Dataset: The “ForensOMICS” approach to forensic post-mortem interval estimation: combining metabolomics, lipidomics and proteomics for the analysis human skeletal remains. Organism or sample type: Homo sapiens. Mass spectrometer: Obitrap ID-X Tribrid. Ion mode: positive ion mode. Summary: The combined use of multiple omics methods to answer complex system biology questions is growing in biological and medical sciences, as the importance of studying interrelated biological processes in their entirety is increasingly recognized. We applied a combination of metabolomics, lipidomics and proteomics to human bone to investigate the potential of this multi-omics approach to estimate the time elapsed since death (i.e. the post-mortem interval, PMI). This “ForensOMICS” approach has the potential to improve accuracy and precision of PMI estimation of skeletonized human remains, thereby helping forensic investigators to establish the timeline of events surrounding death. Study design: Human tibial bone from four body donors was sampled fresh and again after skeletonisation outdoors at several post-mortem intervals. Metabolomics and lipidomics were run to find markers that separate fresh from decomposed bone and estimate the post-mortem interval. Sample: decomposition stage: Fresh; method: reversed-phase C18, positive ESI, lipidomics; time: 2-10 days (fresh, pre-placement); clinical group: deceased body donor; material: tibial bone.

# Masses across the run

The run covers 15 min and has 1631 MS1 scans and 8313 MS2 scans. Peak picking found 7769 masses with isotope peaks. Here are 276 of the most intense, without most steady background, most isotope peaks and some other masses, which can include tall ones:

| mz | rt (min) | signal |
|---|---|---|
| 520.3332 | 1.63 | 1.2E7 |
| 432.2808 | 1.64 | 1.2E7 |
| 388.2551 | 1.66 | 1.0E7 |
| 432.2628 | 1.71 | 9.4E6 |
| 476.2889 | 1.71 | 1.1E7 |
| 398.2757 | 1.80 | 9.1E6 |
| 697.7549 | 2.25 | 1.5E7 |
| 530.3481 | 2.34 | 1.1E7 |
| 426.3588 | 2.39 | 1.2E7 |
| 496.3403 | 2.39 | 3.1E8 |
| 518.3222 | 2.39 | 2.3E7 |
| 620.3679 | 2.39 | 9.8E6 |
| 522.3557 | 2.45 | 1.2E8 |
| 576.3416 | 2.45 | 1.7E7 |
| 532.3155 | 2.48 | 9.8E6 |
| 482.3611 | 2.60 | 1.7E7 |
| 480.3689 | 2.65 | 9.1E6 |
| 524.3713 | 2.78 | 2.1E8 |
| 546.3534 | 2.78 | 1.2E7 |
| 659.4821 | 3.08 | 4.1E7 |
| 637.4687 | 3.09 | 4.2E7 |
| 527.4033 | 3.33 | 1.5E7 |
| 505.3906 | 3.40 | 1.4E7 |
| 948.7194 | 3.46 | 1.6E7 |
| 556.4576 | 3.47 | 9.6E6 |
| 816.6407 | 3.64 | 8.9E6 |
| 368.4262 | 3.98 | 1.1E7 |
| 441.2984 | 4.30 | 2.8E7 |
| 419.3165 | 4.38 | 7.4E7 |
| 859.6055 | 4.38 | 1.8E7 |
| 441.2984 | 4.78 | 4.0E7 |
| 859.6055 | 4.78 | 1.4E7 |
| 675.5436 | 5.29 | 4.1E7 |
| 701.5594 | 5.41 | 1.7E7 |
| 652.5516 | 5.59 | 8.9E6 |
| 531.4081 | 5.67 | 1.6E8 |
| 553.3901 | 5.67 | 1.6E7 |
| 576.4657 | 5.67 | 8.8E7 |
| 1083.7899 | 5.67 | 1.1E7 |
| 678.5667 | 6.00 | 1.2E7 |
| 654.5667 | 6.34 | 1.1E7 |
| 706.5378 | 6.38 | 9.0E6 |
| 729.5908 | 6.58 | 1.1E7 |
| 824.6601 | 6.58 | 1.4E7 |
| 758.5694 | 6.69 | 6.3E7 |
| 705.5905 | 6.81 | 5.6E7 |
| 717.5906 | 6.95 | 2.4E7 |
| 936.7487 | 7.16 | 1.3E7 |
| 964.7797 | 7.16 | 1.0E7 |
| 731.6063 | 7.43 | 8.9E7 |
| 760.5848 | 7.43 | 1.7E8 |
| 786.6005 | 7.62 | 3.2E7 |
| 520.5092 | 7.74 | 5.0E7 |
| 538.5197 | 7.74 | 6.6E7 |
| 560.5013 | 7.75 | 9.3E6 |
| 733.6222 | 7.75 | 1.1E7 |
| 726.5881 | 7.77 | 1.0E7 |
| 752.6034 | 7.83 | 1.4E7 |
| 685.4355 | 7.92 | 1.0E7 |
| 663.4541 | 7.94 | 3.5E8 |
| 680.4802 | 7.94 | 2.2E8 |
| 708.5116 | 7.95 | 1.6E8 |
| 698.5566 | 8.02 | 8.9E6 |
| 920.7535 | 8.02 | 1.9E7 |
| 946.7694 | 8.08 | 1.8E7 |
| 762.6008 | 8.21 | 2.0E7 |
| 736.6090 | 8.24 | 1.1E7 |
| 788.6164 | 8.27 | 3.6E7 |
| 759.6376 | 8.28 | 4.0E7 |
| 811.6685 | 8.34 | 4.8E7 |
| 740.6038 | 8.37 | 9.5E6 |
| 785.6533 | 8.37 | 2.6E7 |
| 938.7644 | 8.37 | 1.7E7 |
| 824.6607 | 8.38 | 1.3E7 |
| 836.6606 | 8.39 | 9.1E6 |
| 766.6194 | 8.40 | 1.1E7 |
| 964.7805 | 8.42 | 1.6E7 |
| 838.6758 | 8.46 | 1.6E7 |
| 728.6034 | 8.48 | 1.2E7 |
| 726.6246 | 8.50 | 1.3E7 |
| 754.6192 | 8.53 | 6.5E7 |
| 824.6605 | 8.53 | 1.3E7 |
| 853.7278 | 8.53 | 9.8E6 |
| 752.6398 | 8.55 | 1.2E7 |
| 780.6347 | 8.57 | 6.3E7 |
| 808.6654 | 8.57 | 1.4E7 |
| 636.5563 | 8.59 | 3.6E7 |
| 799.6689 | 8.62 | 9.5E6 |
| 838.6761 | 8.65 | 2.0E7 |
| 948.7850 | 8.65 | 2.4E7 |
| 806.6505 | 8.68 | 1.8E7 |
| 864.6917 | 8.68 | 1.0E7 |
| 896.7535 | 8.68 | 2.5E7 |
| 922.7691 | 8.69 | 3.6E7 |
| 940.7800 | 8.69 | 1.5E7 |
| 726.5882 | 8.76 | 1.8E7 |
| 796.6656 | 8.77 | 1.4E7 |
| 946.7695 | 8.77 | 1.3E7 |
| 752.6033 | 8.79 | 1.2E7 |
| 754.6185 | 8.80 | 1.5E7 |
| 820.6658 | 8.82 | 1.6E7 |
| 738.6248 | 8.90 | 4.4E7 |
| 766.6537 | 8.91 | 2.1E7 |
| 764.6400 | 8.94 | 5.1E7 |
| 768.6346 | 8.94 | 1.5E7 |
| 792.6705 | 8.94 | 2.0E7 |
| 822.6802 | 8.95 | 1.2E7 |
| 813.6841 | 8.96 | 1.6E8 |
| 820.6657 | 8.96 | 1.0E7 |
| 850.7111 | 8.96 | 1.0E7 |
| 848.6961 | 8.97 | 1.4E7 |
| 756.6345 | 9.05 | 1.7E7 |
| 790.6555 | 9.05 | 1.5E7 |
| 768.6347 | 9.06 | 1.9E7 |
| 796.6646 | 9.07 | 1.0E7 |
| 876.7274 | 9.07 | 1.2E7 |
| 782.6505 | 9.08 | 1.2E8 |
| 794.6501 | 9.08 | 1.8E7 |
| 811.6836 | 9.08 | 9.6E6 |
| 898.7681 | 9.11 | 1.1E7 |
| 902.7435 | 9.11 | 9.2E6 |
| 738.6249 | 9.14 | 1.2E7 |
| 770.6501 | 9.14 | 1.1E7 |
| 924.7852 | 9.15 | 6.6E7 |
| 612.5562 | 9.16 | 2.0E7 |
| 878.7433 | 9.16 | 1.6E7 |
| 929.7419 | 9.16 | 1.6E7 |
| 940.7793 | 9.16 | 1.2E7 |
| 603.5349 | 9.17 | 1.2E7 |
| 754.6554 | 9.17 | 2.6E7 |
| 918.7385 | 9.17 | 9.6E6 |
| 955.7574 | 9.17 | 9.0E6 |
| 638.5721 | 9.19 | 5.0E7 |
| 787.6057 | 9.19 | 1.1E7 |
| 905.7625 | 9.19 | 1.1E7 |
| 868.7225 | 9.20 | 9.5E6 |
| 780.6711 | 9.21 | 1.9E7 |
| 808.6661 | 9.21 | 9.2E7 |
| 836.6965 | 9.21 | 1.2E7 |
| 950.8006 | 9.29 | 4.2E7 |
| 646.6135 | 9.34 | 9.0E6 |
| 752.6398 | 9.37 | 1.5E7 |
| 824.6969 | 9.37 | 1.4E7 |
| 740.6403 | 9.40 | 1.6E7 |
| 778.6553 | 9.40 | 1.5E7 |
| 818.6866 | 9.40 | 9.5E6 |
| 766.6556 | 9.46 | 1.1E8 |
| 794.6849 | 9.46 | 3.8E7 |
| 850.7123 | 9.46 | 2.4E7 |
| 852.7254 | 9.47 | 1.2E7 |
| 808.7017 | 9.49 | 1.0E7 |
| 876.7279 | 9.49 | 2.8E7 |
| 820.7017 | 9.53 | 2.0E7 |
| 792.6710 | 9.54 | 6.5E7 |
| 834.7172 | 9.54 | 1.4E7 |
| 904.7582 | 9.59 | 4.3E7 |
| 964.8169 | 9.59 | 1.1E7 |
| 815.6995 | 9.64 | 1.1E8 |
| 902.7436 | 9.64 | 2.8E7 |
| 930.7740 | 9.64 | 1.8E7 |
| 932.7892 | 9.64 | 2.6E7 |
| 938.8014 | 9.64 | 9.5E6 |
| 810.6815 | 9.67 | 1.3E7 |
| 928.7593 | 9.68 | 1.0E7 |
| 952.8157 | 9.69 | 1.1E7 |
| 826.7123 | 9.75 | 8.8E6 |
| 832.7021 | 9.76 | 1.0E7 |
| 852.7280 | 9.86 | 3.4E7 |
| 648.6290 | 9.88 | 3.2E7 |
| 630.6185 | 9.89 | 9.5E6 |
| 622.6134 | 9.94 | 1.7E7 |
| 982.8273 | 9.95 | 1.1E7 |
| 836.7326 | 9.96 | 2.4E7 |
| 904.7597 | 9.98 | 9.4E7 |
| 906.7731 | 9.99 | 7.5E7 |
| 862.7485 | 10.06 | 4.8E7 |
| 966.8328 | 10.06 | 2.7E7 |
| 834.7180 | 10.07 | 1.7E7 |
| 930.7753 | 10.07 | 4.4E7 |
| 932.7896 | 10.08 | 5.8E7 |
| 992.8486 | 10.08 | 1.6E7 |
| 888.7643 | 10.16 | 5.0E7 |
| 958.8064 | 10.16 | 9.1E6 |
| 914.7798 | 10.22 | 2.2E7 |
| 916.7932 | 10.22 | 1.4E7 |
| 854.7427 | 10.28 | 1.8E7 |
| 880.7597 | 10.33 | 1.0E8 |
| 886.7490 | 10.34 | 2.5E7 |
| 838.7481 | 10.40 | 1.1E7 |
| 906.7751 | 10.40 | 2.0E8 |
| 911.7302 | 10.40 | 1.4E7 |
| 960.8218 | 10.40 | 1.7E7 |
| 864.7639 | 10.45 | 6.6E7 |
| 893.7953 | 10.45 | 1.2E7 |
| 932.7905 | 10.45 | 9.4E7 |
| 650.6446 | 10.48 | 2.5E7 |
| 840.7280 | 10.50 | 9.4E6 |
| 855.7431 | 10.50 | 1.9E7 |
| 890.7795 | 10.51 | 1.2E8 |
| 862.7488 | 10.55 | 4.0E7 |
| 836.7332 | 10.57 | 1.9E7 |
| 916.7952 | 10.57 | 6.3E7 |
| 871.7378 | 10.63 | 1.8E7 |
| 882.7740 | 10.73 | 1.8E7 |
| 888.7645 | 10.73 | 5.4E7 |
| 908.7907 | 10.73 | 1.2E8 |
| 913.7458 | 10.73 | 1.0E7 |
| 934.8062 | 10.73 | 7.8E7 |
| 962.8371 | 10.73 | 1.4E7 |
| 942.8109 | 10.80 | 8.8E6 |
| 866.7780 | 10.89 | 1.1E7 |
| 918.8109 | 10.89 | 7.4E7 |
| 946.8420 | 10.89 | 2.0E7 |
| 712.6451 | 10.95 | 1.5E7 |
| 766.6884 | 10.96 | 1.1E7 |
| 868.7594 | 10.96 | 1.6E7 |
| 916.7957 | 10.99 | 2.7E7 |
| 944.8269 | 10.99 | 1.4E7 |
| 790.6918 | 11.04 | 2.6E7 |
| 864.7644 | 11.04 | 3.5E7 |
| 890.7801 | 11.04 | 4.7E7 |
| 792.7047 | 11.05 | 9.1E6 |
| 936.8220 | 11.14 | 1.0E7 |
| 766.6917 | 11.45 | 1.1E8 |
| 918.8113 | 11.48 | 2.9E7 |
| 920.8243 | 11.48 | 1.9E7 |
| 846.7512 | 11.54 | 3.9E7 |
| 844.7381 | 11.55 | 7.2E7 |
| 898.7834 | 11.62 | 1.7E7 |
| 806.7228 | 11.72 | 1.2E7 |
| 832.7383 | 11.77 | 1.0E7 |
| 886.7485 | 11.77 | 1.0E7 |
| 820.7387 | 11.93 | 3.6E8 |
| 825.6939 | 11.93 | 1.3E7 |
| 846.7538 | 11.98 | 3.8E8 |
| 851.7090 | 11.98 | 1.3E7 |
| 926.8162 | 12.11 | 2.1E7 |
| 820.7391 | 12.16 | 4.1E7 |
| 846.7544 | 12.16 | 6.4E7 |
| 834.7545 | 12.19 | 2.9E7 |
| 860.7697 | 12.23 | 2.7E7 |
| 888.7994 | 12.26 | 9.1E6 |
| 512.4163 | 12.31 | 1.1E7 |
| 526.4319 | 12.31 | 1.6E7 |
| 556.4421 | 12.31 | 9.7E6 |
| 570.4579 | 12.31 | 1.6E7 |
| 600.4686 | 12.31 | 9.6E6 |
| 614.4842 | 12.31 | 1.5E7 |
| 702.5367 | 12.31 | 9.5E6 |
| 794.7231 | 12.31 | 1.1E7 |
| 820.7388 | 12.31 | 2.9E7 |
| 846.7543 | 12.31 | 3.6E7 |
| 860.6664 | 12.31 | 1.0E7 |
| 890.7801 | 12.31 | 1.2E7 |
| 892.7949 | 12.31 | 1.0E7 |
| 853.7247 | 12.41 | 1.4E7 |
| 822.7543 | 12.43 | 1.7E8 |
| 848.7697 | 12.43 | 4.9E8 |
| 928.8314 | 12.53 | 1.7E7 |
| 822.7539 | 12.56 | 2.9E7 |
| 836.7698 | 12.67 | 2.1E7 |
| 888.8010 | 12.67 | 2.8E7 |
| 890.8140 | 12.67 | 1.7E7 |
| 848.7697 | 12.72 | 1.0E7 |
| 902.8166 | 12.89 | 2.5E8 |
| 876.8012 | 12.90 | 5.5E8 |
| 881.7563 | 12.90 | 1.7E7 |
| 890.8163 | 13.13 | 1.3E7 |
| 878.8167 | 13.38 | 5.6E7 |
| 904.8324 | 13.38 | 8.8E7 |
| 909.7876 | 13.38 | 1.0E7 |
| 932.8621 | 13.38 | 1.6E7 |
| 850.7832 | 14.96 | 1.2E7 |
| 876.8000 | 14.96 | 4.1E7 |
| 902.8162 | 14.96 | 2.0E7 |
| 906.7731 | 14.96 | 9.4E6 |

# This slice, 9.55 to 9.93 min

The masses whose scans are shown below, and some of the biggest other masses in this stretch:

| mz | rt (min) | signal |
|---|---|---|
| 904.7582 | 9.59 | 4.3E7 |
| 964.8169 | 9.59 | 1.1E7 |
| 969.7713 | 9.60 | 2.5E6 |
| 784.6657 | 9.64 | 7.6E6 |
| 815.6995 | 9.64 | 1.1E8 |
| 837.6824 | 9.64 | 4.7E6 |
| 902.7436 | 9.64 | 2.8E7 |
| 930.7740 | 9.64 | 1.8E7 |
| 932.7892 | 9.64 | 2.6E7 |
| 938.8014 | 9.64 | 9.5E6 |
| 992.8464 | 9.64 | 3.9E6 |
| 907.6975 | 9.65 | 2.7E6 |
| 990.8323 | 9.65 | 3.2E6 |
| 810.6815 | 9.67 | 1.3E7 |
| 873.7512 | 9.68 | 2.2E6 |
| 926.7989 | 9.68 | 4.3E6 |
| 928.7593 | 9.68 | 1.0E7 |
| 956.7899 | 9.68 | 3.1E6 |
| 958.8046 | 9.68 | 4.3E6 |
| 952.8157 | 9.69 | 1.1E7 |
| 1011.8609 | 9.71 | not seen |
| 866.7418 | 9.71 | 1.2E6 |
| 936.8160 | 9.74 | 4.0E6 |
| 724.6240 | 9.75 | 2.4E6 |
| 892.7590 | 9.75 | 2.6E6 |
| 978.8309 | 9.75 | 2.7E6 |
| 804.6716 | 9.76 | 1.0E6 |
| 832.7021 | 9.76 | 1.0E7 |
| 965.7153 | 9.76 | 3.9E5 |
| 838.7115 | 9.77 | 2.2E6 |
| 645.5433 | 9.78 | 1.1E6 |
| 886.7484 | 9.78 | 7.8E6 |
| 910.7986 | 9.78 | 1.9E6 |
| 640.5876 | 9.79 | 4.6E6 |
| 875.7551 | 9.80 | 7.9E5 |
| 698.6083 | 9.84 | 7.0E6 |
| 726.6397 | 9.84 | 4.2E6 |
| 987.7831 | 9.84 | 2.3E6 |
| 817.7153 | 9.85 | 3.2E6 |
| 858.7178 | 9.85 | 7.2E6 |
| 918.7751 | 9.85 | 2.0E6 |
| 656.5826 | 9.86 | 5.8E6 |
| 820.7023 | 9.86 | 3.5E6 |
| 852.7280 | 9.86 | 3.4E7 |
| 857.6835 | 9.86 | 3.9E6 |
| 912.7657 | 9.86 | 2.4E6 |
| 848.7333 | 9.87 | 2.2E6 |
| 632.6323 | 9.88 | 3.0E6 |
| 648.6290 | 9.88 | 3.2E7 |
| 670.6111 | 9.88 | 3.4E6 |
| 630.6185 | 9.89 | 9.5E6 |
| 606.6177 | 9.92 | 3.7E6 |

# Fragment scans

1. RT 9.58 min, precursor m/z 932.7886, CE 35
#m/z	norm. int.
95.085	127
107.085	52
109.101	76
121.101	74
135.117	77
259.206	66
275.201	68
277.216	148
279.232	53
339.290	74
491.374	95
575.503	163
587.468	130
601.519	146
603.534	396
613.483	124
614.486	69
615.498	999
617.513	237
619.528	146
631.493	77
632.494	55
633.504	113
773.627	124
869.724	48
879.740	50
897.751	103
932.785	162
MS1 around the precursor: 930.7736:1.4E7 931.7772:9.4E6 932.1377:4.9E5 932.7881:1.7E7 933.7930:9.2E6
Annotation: Best ion formula, uncertain: C57H106NO8+.
Fragment ions:
95.085 C7H11+
107.085 C8H11+
109.101 C8H13+
121.101 C9H13+
135.117 C10H15+
259.206 C18H27O+
275.201 C18H27O2+
277.216 C18H29O2+
279.232 C18H31O2+
339.290 C21H39O3+
491.374 C30H51O5+
575.503 C37H67O4+
587.468 C37H63O5+
601.519 C39H69O4+
603.534 C39H71O4+
615.498 C39H67O5+
617.513 C39H69O5+
619.528 C39H71O5+
631.493 C39H67O6+
773.627 C48H85O7+
869.724 C55H97O7+
879.740 C57H99O6+ (loss of 2 H2O + NH3)
897.751 C57H101O7+ (loss of H2O + NH3)
932.785 C57H106NO8+ precursor

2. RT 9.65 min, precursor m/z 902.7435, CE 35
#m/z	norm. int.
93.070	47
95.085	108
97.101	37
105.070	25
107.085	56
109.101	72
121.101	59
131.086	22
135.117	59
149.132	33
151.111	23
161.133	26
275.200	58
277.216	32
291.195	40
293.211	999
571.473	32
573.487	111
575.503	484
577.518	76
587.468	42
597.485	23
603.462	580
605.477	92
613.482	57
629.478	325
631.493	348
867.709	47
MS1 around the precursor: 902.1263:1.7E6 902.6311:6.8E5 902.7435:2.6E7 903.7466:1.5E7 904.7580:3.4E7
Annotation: C55H96O8, [M+NH4]+: TG 52:5;O2 or an isomer (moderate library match). Only the total of carbons and double bonds is known.
Fragment ions:
293.211 C18H29O3+
575.503 C37H67O4+
597.485 C39H65O4+
629.478 C39H65O6+
631.493 C39H67O6+

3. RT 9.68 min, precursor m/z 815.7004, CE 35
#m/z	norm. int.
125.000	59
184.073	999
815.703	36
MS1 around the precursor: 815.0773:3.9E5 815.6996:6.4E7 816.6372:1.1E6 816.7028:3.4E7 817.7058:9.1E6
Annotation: Ion C47H96N2O6P+, likely [M+H]+ of C47H95N2O6P; structure open.
Fragment ions:
125.000 C2H6O4P+
184.073 C5H15NO4P+
815.703 C47H96N2O6P+ precursor

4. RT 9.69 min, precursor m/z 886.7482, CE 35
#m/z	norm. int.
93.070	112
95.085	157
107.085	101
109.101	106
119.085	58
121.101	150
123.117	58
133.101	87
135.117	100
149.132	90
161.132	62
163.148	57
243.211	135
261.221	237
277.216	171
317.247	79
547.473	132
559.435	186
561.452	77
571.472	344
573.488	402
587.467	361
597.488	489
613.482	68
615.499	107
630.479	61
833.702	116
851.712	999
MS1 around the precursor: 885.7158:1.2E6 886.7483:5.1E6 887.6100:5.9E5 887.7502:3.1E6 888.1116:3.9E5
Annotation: Ion C55H100NO7+, likely [M+NH4]+ of C55H96O7; structure open.
Fragment ions:
93.070 C7H9+
95.085 C7H11+
107.085 C8H11+
109.101 C8H13+
119.085 C9H11+
121.101 C9H13+
123.117 C9H15+
135.117 C10H15+
149.132 C11H17+
161.132 C12H17+
163.148 C12H19+
243.211 C18H27+
261.221 C18H29O+
277.216 C18H29O2+
317.247 C21H33O2+
547.473 C35H63O4+
559.435 C35H59O5+
561.452 C35H61O5+
571.472 C37H63O4+
573.488 C37H65O4+
587.467 C37H63O5+
597.488 C39H65O4+
613.482 C39H65O5+
615.499 C39H67O5+
833.702 C55H93O5+ (loss of 2 H2O + NH3)
851.712 C55H95O6+ (loss of H2O + NH3)

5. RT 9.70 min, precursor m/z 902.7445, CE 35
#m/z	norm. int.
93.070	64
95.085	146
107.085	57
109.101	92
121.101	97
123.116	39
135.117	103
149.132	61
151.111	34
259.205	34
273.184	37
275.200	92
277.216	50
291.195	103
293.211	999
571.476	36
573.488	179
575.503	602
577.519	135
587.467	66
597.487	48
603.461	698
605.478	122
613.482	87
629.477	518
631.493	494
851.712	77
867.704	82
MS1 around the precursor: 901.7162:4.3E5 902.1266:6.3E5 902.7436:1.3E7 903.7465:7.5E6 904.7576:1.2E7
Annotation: Tentative: TG 52:5;O2 (C55H96O8, [M+NH4]+).
Fragment ions:
293.211 C18H29O3+
575.503 C37H67O4+
597.487 C39H65O4+
605.478 C37H65O6+
629.477 C39H65O6+
631.493 C39H67O6+

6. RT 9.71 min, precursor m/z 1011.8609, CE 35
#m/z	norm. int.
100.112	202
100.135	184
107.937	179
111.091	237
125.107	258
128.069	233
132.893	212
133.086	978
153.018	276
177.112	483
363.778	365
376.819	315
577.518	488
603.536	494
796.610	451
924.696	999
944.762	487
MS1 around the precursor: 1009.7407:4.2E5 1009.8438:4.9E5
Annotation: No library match. Formula: undetermined. Fragments with one fitting formula: 125.107 C7H13N2+, 111.091 C6H11N2+, 100.112 C6H14N+.

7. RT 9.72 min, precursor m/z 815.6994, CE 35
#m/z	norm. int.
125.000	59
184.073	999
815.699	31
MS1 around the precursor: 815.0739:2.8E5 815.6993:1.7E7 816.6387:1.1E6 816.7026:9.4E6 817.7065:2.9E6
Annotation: Ion C47H96N2O6P+, likely [M+H]+ of C47H95N2O6P; structure open.
Fragment ions:
125.000 C2H6O4P+
184.073 C5H15NO4P+
815.699 C47H96N2O6P+ precursor

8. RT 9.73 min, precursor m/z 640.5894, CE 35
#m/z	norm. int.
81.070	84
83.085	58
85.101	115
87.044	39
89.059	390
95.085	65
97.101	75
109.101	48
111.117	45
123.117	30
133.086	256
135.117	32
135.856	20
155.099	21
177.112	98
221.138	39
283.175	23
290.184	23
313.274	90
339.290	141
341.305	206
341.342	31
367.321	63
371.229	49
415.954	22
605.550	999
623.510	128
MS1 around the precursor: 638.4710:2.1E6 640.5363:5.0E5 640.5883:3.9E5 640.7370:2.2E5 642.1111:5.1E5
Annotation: Ion formula C39H78NO5+; adduct and structure open.
Fragment ions:
81.070 C6H9+
83.085 C6H11+
85.101 C6H13+
95.085 C7H11+
97.101 C7H13+
109.101 C8H13+
111.117 C8H15+
313.274 C19H37O3+
339.290 C21H39O3+
341.305 C21H41O3+
367.321 C23H43O3+
605.550 C39H73O4+ (loss of H2O + NH3)

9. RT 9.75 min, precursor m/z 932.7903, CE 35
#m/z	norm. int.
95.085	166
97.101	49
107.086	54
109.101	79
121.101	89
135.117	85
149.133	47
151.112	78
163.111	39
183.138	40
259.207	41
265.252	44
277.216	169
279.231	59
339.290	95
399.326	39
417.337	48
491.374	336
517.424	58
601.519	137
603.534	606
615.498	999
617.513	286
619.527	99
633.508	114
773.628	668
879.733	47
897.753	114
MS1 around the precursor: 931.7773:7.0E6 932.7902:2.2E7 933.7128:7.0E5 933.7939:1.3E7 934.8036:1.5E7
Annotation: Best ion formula, uncertain: C57H106NO8+.
Fragment ions:
95.085 C7H11+
97.101 C7H13+
107.086 C8H11+
109.101 C8H13+
121.101 C9H13+
135.117 C10H15+
149.133 C11H17+
151.112 C10H15O+
183.138 C11H19O2+
265.252 C18H33O+
277.216 C18H29O2+
279.231 C18H31O2+
339.290 C21H39O3+
417.337 C27H45O3+
491.374 C30H51O5+
517.424 C33H57O4+
601.519 C39H69O4+
603.534 C39H71O4+
615.498 C39H67O5+
617.513 C39H69O5+
619.527 C39H71O5+
633.508 C39H69O6+
773.628 C48H85O7+
897.753 C57H101O7+ (loss of H2O + NH3)

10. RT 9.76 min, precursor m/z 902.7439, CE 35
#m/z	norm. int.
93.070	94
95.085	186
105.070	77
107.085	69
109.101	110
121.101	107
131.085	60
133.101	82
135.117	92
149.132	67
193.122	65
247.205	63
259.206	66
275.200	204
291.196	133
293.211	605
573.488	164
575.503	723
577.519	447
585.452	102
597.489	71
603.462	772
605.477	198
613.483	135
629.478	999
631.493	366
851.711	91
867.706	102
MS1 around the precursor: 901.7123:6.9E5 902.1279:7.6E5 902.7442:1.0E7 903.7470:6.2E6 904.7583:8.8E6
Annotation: Ion C55H100NO8+, likely [M+NH4]+ of C55H96O8; structure open.
Fragment ions:
93.070 C7H9+
95.085 C7H11+
105.070 C8H9+
107.085 C8H11+
109.101 C8H13+
121.101 C9H13+
131.085 C10H11+
135.117 C10H15+
149.132 C11H17+
193.122 C12H17O2+
247.205 C17H27O+
259.206 C18H27O+
275.200 C18H27O2+
291.196 C18H27O3+
293.211 C18H29O3+
573.488 C37H65O4+
575.503 C37H67O4+
577.519 C37H69O4+
585.452 C37H61O5+
597.489 C39H65O4+
603.462 C37H63O6+
605.477 C37H65O6+
613.483 C39H65O5+
629.478 C39H65O6+
631.493 C39H67O6+
867.706 C55H95O7+ (loss of H2O + NH3)

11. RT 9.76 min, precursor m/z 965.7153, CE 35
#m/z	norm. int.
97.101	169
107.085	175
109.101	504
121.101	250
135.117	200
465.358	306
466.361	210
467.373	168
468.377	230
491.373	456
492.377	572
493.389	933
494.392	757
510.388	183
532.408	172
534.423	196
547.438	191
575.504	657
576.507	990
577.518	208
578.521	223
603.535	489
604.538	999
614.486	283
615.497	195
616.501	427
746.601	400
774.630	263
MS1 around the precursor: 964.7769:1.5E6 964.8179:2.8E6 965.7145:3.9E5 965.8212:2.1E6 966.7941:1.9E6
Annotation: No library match. Formula: undetermined. Fragments with one fitting formula: 135.117 C10H15+, 121.101 C9H13+, 109.101 C8H13+, 107.085 C8H11+, 97.101 C7H13+. The spectrum may be mixed.

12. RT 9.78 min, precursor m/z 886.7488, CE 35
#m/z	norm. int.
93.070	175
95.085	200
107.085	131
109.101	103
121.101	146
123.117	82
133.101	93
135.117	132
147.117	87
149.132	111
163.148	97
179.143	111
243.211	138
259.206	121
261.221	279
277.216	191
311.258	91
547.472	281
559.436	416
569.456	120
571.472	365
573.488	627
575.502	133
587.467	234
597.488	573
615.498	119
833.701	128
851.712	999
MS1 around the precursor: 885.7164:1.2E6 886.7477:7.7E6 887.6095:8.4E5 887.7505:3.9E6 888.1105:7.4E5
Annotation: Ion C55H100NO7+, likely [M+NH4]+ of C55H96O7; structure open.
Fragment ions:
93.070 C7H9+
95.085 C7H11+
107.085 C8H11+
109.101 C8H13+
121.101 C9H13+
123.117 C9H15+
135.117 C10H15+
147.117 C11H15+
149.132 C11H17+
163.148 C12H19+
179.143 C12H19O+
243.211 C18H27+
259.206 C18H27O+
261.221 C18H29O+
277.216 C18H29O2+
311.258 C19H35O3+
547.472 C35H63O4+
559.436 C35H59O5+
569.456 C37H61O4+
571.472 C37H63O4+
573.488 C37H65O4+
575.502 C37H67O4+
587.467 C37H63O5+
597.488 C39H65O4+
615.498 C39H67O5+
833.701 C55H93O5+ (loss of 2 H2O + NH3)
851.712 C55H95O6+ (loss of H2O + NH3)

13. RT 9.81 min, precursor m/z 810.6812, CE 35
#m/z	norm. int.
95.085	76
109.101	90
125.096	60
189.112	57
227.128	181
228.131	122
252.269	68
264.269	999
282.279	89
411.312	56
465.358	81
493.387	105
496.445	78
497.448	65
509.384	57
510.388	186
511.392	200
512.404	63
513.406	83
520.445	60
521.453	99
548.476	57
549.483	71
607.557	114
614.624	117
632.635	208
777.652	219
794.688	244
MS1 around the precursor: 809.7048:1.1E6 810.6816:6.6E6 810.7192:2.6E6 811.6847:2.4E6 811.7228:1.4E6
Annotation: Lipid: HexCer 18:1;O2/24:1 (C48H91NO8, [M+H]+).
Fragment ions:
95.085 C7H11+
109.101 C8H13+
125.096 C8H13O+
189.112 C9H17O4+
227.128 C12H19O4+
252.269 C17H34N+
264.269 C18H34N+
282.279 C18H36NO+
465.358 C28H49O5+
493.387 C30H53O5+
509.384 C30H53O6+
521.453 C33H61O4+
614.624 C42H80NO+
632.635 C42H82NO2+

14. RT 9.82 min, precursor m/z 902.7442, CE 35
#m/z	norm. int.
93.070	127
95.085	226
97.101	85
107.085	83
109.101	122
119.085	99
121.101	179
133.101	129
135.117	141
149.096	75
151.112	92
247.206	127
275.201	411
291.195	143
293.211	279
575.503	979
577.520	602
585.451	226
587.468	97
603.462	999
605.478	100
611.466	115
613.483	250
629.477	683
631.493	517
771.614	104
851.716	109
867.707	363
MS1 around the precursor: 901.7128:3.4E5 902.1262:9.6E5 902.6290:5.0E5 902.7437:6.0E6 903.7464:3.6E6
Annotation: Ion C55H100NO8+, likely [M+NH4]+ of C55H96O8; structure open. Class: Glycerolipids.
Fragment ions:
93.070 C7H9+
95.085 C7H11+
97.101 C7H13+
107.085 C8H11+
109.101 C8H13+
119.085 C9H11+
121.101 C9H13+
135.117 C10H15+
149.096 C10H13O+
151.112 C10H15O+
247.206 C17H27O+
275.201 C18H27O2+
291.195 C18H27O3+
293.211 C18H29O3+
575.503 C37H67O4+
577.520 C37H69O4+
585.451 C37H61O5+
587.468 C37H63O5+
603.462 C37H63O6+
605.478 C37H65O6+
613.483 C39H65O5+
629.477 C39H65O6+
631.493 C39H67O6+
771.614 C48H83O7+
851.716 C51H97NO8+•
867.707 C55H95O7+ (loss of H2O + NH3)

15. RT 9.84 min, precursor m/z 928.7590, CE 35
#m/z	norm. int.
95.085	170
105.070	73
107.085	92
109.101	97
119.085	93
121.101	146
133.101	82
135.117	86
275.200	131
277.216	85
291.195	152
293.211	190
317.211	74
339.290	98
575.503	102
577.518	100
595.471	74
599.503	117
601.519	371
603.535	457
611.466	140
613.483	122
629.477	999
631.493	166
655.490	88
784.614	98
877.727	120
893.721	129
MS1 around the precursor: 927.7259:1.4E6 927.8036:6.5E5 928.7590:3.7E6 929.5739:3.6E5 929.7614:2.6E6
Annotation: Ion formula C55H103NNaO8+; adduct and structure open. This ion alone may not settle the call.
Fragment ions:
95.085 C7H11+
105.070 C8H9+
107.085 C8H11+
109.101 C8H13+
119.085 C9H11+
121.101 C9H13+
135.117 C10H15+
275.200 C18H27O2+
277.216 C18H29O2+
291.195 C18H27O3+
293.211 C18H29O3+
317.211 C20H29O3+
339.290 C21H39O3+
595.471 C37H64NaO4+
599.503 C39H67O4+
601.519 C39H69O4+
603.535 C39H71O4+
611.466 C37H64NaO5+
629.477 C37H66NaO6+
655.490 C39H68NaO6+

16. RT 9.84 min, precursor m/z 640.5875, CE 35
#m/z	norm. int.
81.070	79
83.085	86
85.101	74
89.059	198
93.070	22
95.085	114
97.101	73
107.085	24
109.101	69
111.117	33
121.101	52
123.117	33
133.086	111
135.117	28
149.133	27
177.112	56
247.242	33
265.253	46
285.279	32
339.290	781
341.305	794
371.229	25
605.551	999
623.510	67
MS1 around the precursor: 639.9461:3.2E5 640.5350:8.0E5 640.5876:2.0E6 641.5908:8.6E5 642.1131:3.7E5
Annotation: diacylglycerol; DG 18:0_18:1; C39H74O5; [M+NH4]+. Chain lengths come from the fragments; sn-positions and double-bond positions are open.
Fragment ions:
81.070 C6H9+
83.085 C6H11+
85.101 C6H13+
95.085 C7H11+
97.101 C7H13+
109.101 C8H13+
121.101 C9H13+
265.253 C18H33O+
339.290 C21H39O3+
341.305 C21H41O3+
605.551 C39H73O4+ (loss of H2O + NH3)

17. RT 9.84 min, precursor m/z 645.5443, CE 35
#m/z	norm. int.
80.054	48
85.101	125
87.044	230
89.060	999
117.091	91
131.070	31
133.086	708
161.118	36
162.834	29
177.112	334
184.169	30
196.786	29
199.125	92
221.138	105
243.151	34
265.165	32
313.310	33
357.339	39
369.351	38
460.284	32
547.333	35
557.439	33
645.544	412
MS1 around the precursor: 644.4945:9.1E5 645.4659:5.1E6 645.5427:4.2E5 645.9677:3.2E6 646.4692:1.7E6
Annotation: Appears at about the same time as scan 16, and together they fit one molecule, C39H74O5, as [M+NH4]+ there and [M+Na]+ here. So this ion is probably C39H74NaO5+.
Fragment ions:
85.101 C6H13+
87.044 C4H7O2+
117.091 C6H13O2+
645.544 C39H74NaO5+ precursor

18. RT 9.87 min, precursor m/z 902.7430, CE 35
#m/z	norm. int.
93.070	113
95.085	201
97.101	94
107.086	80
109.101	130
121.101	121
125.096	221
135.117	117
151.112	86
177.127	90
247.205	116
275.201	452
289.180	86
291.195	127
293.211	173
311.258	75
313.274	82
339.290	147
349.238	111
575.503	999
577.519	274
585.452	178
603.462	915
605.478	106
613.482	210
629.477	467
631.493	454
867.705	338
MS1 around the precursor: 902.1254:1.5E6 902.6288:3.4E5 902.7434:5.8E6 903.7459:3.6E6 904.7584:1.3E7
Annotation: Best ion formula, uncertain: C55H100NO8+.
Fragment ions:
93.070 C7H9+
95.085 C7H11+
97.101 C7H13+
107.086 C8H11+
109.101 C8H13+
121.101 C9H13+
125.096 C8H13O+
135.117 C10H15+
151.112 C10H15O+
177.127 C12H17O+
247.205 C17H27O+
275.201 C18H27O2+
289.180 C18H25O3+
291.195 C18H27O3+
293.211 C18H29O3+
311.258 C19H35O3+
313.274 C19H37O3+
339.290 C21H39O3+
349.238 C21H33O4+
575.503 C37H67O4+
577.519 C37H69O4+
585.452 C37H61O5+
603.462 C37H63O6+
605.478 C37H65O6+
613.482 C39H65O5+
629.477 C39H65O6+
631.493 C39H67O6+
867.705 C55H95O7+ (loss of H2O + NH3)

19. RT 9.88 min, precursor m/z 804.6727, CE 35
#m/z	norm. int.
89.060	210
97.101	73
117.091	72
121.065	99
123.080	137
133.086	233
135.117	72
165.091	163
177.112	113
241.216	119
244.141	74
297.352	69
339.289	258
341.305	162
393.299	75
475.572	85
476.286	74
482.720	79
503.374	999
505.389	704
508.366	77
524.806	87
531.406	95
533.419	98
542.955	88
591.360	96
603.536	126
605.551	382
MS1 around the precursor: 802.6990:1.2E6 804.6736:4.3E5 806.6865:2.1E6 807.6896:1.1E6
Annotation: Best ion formula, uncertain: C49H90NO7+.
Fragment ions:
97.101 C7H13+
117.091 C6H13O2+
121.065 C8H9O+
123.080 C8H11O+
135.117 C10H15+
165.091 C10H13O2+
241.216 C15H29O2+
297.352 C21H45+
339.289 C21H39O3+
341.305 C21H41O3+
393.299 C24H41O4+
503.374 C31H51O5+
505.389 C31H53O5+
533.419 C33H57O5+
603.536 C39H71O4+
605.551 C39H73O4+

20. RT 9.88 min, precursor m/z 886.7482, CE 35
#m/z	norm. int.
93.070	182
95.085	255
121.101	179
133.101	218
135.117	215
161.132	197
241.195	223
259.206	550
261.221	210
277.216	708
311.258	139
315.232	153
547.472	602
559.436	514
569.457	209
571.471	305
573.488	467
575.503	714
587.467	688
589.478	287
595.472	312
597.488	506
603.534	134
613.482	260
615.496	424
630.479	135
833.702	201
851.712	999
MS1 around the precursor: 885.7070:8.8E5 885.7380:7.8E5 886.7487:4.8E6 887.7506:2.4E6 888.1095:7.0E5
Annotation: Best ion formula, uncertain: C55H100NO7+.
Fragment ions:
93.070 C7H9+
95.085 C7H11+
121.101 C9H13+
135.117 C10H15+
161.132 C12H17+
241.195 C18H25+
259.206 C18H27O+
261.221 C18H29O+
277.216 C18H29O2+
311.258 C19H35O3+
315.232 C21H31O2+
547.472 C35H63O4+
559.436 C35H59O5+
569.457 C37H61O4+
571.471 C37H63O4+
573.488 C37H65O4+
575.503 C37H67O4+
587.467 C37H63O5+
597.488 C39H65O4+
603.534 C39H71O4+
613.482 C39H65O5+
615.496 C39H67O5+
833.702 C55H93O5+ (loss of 2 H2O + NH3)
851.712 C55H95O6+ (loss of H2O + NH3)

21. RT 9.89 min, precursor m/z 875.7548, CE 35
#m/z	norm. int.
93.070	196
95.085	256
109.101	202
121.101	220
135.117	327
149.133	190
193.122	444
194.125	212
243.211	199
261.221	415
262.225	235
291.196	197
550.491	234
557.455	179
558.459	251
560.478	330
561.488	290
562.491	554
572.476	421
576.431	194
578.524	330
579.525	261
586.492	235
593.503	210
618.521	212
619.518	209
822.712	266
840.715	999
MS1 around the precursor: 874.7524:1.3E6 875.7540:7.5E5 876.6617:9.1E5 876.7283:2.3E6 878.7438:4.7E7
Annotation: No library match. Formula: undetermined. Precursor loses H2O + NH3 to 840.715. Fragments with one fitting formula: 149.133 C11H17+, 135.117 C10H15+, 121.101 C9H13+, 109.101 C8H13+, 95.085 C7H11+, 93.070 C7H9+.

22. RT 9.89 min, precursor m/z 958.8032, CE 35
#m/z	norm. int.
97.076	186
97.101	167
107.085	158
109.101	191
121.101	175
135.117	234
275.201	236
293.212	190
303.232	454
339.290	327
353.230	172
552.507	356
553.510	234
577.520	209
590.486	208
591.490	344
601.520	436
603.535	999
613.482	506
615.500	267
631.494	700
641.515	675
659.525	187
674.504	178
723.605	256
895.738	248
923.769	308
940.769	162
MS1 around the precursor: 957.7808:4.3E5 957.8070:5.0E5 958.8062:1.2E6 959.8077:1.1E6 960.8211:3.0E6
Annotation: Best ion formula, uncertain: C59H108NO8+.
Fragment ions:
97.101 C7H13+
107.085 C8H11+
109.101 C8H13+
121.101 C9H13+
135.117 C10H15+
275.201 C18H27O2+
293.212 C18H29O3+
303.232 C20H31O2+
339.290 C21H39O3+
353.230 C20H33O5+
577.520 C37H69O4+
601.520 C39H69O4+
603.535 C39H71O4+
613.482 C39H65O5+
615.500 C39H67O5+
631.494 C39H67O6+
641.515 C41H69O5+
659.525 C41H71O6+
895.738 C57H99O7+
923.769 C59H103O7+ (loss of H2O + NH3)
940.769 C59H104O8+•

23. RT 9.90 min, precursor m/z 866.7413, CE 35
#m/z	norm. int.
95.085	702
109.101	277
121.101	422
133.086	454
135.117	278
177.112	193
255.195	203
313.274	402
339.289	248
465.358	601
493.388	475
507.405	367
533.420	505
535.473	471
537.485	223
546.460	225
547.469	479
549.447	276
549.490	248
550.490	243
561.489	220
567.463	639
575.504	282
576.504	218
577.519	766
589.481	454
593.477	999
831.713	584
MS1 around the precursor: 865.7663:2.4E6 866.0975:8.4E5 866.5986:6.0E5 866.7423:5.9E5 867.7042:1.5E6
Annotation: Best ion formula, uncertain: C52H100NO8+. The spectrum may be mixed.
Fragment ions:
95.085 C7H11+
109.101 C8H13+
121.101 C9H13+
135.117 C10H15+
255.195 C15H27O3+
313.274 C19H37O3+
339.289 C21H39O3+
465.358 C28H49O5+
493.388 C30H53O5+
507.405 C31H55O5+
535.473 C34H63O4+
537.485 C34H65O4+
547.469 C35H63O4+
561.489 C36H65O4+
567.463 C34H63O6+
575.504 C37H67O4+
577.519 C37H69O4+
593.477 C36H65O6+

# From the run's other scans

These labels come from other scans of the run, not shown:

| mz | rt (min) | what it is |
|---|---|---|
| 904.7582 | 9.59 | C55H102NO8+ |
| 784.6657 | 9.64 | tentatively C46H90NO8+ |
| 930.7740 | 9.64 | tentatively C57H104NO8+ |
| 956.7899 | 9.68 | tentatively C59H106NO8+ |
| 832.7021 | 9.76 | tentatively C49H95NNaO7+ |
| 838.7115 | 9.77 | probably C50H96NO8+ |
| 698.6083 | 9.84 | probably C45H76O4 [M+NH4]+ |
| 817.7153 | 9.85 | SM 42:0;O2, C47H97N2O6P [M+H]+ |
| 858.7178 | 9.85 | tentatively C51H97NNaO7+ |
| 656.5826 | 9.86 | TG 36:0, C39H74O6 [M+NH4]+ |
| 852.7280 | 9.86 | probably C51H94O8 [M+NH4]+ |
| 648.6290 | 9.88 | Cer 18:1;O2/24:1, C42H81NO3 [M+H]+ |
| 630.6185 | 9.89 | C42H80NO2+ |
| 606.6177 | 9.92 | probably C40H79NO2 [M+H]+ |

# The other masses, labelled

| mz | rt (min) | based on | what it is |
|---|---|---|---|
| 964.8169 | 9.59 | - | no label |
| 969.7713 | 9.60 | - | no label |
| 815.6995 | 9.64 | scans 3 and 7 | probably C47H95N2O6P [M+H]+ |
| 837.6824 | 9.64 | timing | probably [M+Na]+ of the molecule that gives 815.6995 (C47H95N2O6P) |
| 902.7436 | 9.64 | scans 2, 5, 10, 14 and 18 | tentatively TG 52:5;O2 or an isomer, C55H96O8 [M+NH4]+ |
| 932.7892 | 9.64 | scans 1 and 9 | tentatively C57H106NO8+ |
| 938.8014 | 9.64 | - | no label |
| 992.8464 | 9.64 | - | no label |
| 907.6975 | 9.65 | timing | probably [M+Na]+ of the molecule that gives 902.7436 (tentatively TG 52:5;O2 or an isomer) |
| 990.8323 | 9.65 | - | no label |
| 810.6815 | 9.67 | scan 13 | HexCer 18:1;O2/24:1, C48H91NO8 [M+H]+ |
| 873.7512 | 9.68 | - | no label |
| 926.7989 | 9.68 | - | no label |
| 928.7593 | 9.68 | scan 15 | probably C55H103NNaO8+ |
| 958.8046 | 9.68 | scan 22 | tentatively C59H108NO8+ |
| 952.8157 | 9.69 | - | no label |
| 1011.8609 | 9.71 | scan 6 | no label |
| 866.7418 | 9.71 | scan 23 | tentatively C52H100NO8+ (the spectrum may be mixed) |
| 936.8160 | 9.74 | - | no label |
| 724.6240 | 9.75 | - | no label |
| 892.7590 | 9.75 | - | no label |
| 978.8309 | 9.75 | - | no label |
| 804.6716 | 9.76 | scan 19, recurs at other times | tentatively C49H90NO7+ (perhaps background, or a peak's tail) |
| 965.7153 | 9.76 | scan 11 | no label |
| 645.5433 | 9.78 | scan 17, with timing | probably [M+Na]+ of the molecule that gives 640.5876 (DG 18:0_18:1) |
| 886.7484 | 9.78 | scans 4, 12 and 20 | probably C55H96O7 [M+NH4]+ |
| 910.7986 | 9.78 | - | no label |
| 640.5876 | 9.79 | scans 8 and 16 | DG 18:0_18:1, C39H74O5 [M+NH4]+ |
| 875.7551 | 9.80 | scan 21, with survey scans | probably an isotope peak of 873.7512 |
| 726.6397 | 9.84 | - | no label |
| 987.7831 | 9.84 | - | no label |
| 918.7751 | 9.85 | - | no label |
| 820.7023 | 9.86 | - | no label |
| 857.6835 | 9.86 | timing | probably [M+Na]+ of the molecule that gives 852.7280 (C51H94O8) |
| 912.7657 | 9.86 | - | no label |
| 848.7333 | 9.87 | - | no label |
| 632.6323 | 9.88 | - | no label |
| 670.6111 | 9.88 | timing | probably [M+Na]+ of the molecule that gives 648.6290 (Cer 18:1;O2/24:1) |

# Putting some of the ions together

- At 9.64 min, 2 masses probably come from one molecule, tentatively TG 52:5;O2 or an isomer (C55H96O8): 902.7436 [M+NH4]+ and 907.6975 [M+Na]+.
- At 9.64 min, 2 masses probably come from one molecule, C47H95N2O6P: 815.6995 [M+H]+ and 837.6824 [M+Na]+.
- At 9.79 min, 2 masses probably come from one molecule, DG 18:0_18:1 (C39H74O5): 640.5876 [M+NH4]+ and 645.5433 [M+Na]+.
- At 9.86 min, 2 masses probably come from one molecule, C51H94O8: 852.7280 [M+NH4]+ and 857.6835 [M+Na]+.
- At 9.88 min, 2 masses probably come from one molecule, Cer 18:1;O2/24:1 (C42H81NO3): 648.6290 [M+H]+ and 670.6111 [M+Na]+.